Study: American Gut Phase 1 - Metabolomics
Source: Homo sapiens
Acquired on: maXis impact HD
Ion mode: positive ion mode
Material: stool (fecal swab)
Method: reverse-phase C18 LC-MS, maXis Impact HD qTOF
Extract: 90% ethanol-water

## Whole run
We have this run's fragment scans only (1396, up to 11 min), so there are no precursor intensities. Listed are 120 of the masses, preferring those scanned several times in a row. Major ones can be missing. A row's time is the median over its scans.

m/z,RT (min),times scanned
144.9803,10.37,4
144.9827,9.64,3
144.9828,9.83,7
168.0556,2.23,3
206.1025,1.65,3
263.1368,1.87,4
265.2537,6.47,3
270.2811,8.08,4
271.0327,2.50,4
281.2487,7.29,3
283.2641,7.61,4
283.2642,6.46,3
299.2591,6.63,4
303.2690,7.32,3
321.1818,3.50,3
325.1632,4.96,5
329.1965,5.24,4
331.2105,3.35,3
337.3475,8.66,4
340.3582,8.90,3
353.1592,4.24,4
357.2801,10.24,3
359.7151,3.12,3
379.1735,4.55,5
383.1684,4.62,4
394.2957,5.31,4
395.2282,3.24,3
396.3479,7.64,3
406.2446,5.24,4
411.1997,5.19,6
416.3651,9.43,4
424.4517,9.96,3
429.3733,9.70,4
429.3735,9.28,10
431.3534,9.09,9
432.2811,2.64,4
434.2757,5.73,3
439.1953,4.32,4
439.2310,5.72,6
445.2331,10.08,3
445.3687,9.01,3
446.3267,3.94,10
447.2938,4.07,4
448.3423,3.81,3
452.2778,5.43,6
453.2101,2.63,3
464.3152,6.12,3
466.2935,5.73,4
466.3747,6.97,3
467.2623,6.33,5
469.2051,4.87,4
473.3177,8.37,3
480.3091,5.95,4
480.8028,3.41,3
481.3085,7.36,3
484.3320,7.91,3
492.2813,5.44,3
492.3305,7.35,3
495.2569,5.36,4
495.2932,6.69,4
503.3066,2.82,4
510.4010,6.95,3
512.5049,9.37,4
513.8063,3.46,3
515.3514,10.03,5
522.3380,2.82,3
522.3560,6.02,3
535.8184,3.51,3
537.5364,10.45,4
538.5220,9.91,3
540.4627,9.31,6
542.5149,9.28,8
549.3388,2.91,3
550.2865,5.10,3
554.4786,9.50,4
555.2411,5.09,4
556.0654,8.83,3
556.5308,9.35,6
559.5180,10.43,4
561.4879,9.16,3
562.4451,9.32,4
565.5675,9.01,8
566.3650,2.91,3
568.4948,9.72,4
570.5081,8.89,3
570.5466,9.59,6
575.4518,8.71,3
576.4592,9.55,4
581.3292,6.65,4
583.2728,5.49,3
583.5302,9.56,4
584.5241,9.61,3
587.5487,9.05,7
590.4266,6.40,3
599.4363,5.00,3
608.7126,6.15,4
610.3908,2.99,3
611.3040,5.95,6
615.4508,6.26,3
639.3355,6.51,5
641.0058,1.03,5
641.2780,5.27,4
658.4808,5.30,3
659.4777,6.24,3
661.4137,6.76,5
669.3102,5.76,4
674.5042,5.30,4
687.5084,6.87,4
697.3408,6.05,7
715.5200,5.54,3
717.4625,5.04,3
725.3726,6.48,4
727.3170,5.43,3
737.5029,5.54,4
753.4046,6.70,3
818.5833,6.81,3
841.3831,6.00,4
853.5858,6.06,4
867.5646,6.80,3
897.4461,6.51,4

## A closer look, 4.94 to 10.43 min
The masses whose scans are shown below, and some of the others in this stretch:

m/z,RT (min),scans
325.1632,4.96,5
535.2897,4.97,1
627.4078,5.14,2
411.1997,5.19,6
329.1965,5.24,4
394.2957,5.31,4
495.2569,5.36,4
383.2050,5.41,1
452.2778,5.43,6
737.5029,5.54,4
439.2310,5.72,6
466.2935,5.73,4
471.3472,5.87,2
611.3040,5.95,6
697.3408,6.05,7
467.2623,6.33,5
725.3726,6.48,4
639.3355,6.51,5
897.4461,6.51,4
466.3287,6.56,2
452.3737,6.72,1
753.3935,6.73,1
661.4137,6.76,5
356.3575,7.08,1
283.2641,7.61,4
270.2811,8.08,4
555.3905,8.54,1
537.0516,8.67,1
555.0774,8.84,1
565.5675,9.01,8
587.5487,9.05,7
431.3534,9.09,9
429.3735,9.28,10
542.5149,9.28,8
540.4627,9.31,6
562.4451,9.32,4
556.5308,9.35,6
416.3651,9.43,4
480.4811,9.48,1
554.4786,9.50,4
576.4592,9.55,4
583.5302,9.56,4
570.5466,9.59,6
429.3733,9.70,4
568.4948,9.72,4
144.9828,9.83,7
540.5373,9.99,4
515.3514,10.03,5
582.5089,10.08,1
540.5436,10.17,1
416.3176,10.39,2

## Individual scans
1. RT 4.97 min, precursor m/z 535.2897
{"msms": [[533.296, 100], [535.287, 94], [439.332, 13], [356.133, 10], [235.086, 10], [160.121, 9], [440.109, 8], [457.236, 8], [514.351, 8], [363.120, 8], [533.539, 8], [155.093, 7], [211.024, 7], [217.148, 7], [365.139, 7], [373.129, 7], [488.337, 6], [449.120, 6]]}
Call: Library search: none. No confident formula.

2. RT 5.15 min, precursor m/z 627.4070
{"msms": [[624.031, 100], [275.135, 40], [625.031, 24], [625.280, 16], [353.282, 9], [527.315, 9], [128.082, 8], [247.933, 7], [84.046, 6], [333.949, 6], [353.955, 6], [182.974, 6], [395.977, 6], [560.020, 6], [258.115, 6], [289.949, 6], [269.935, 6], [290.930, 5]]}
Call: Ion formula probably C30H55N6O8+. A better scan would help confirm this. Some main peaks are unassigned, so the spectrum may be mixed.

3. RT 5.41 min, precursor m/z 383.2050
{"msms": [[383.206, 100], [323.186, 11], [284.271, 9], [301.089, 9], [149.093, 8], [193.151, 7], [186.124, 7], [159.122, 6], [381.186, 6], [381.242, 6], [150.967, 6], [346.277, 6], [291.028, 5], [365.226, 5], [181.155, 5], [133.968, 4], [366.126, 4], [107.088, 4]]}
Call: Ion formula probably C18H32NaO7+. A better scan would help confirm this.

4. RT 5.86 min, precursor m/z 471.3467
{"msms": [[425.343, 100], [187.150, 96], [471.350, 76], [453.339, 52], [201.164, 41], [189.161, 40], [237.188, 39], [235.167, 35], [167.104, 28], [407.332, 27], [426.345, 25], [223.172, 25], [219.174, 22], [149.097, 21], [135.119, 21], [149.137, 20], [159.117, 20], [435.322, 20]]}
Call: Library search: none. No confident formula. Losses from the precursor: CH2O2 + H2O to 407.332. Small ions: 159.117 C12H15+.

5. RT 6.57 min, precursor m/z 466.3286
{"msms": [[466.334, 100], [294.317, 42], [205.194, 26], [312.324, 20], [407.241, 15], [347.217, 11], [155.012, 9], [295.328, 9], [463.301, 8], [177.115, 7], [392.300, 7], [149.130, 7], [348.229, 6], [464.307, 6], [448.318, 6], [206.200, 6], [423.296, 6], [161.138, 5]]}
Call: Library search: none. No confident formula. Losses from the precursor: H2O to 448.318.

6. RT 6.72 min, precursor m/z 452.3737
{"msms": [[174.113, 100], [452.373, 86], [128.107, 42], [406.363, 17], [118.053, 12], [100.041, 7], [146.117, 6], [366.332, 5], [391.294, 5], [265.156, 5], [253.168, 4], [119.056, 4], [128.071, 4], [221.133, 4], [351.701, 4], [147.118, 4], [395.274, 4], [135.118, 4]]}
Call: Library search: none. Candidate ion formulas, none certain: C27H50NO4+, score 0.70. Assuming C27H50NO4+: assigned product ions: 221.133 C17H17+, 174.113 C8H16NO3+, 146.117 C7H16NO2+, 128.107 C7H14NO+, 128.071 C6H10NO2+.

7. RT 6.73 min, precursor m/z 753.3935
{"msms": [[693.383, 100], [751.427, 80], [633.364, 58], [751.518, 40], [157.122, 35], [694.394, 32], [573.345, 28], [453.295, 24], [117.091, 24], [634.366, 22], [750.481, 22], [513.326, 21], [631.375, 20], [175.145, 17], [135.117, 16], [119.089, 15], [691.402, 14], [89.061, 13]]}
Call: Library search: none. No confident formula. Small ions: 157.122 C9H17O2+, 135.117 C10H15+, 117.091 C6H13O2+.

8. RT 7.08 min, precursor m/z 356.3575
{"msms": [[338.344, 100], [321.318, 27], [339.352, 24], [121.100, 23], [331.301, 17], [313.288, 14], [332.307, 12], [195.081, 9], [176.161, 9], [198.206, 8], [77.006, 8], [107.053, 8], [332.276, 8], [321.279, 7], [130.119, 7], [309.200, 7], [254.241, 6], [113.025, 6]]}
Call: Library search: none. No confident formula. Small ions: 121.100 C9H13+.

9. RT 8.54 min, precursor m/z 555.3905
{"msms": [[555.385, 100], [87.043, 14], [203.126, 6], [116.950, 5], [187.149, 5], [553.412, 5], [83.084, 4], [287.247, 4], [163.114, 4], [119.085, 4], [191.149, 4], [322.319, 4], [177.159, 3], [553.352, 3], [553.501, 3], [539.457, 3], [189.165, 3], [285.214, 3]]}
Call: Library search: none. No confident formula. Small ions: 119.085 C9H11+, 87.043 C4H7O2+.

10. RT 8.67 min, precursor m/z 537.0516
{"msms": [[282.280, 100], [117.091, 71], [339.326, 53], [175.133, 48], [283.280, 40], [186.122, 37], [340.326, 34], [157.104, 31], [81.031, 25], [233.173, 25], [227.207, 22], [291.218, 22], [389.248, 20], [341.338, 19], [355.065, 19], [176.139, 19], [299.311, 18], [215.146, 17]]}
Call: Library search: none. No confident formula. Small ions: 117.091 C6H13O2+.

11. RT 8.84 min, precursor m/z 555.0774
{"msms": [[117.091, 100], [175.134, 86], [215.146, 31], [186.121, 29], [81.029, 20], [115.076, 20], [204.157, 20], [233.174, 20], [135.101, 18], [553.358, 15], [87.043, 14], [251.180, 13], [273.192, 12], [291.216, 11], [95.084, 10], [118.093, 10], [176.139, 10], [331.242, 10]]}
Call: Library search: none. No confident formula. Small ions: 135.101 C6H15O3+, 115.076 C6H11O2+, 87.043 C4H7O2+.

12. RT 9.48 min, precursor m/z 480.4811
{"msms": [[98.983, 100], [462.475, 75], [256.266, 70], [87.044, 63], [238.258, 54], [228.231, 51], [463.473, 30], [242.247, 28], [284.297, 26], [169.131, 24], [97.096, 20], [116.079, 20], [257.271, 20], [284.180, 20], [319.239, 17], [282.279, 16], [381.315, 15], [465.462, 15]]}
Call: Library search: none. No confident formula. Small ions: 87.044 C4H7O2+.

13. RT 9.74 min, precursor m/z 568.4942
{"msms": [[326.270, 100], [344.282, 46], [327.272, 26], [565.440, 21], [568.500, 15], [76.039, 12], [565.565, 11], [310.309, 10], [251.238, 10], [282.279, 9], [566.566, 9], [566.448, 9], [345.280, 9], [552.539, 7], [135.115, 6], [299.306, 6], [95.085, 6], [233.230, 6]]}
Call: Tentatively CC(C)CCCCCCCCCCCC(=O)OC(CCCCCCCCCCCC(C)C)CC(=O)NCC(=O)O or a related isomer (C34H65NO5, [M+H]+). A better scan would help confirm this. Estimated probability 0.51.
Structure candidates for C34H65NO5 [M+H]+, most likely first: CC(C)CCCCCCCCCCCC(=O)OC(CCCCCCCCCCCC(C)C)CC(=O)NCC(=O)O (0.39) | none of these (0.61)
Assigned peaks: m/z 326.270 C19H36NO3+ | m/z 310.309 C20H40NO+ | m/z 282.279 C18H36NO+ | m/z 251.238 C17H31O+ | m/z 95.085 C7H11+ | m/z 76.039 C2H6NO2+

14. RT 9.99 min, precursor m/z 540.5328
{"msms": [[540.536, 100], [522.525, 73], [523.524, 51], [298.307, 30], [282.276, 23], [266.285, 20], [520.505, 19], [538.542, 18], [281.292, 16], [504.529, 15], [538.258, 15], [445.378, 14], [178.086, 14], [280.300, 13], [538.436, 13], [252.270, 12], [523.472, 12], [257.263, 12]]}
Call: Ion formula probably C34H70NO3+.

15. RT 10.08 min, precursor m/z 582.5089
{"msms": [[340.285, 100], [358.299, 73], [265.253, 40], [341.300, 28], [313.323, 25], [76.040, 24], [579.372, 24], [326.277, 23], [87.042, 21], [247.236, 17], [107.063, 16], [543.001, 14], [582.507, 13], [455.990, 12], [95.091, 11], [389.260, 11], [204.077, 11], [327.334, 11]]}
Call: Ion formula probably C35H68NO5+.

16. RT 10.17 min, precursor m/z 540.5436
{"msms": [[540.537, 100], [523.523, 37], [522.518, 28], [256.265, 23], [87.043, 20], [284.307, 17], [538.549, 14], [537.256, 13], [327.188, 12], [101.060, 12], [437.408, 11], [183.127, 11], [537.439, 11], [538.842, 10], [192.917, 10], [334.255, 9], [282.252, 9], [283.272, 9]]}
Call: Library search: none. No confident formula. Small ions: 101.060 C5H9O2+, 87.043 C4H7O2+.

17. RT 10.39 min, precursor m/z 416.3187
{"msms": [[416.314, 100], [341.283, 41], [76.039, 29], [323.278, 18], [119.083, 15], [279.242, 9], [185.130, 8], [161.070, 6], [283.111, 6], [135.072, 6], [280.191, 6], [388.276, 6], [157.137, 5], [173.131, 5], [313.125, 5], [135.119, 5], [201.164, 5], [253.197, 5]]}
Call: The ion is C26H42NO3+. A better scan would help confirm this.

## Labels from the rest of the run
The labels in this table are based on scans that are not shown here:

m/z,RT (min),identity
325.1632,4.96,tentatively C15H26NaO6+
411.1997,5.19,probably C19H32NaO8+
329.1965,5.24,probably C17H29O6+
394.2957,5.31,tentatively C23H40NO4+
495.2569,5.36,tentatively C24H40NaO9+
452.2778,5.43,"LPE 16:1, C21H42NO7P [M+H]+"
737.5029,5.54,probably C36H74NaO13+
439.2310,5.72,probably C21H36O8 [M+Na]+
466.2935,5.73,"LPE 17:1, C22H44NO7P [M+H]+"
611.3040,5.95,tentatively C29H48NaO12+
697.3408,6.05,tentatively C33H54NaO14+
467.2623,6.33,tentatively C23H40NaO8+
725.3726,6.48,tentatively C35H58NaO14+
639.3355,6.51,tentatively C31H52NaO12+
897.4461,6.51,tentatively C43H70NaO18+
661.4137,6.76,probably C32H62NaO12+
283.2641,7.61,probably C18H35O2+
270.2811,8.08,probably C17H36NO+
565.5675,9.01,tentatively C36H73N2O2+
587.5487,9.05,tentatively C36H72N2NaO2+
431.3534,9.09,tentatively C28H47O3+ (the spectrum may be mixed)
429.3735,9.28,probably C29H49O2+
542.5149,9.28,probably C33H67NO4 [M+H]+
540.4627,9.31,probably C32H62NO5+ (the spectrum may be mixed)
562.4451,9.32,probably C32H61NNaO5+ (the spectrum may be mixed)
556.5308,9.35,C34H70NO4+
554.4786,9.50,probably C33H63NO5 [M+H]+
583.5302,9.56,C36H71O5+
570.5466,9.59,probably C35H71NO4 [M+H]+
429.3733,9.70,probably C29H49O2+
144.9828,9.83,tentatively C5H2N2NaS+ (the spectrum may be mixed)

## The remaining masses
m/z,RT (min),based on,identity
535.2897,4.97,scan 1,unknown
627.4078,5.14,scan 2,tentatively C30H55N6O8+ (the spectrum may be mixed)
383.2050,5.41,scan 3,tentatively C18H32NaO7+
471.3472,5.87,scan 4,unknown
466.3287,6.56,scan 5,unknown
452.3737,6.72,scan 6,unknown
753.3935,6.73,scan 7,unknown
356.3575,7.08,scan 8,unknown
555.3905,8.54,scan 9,unknown
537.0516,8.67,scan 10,unknown
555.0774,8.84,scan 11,unknown
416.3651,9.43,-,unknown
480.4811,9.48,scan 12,unknown
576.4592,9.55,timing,probably [M+Na]+ of the molecule that gives 554.4786 (C33H63NO5)
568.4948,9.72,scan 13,"tentatively CC(C)CCCCCCCCCCCC(=O)OC(CCCCCCCCCCCC(C)C)CC(=O)NCC(=O)O or an isomer, C34H65NO5 [M+H]+"
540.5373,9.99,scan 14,tentatively C34H70NO3+
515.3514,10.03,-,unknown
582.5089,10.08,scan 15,tentatively C35H68NO5+
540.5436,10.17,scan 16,unknown
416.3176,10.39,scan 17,probably C26H42NO3+

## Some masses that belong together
- At 9.50 min, 2 masses probably come from one molecule, C33H63NO5: 554.4786 [M+H]+ and 576.4592 [M+Na]+.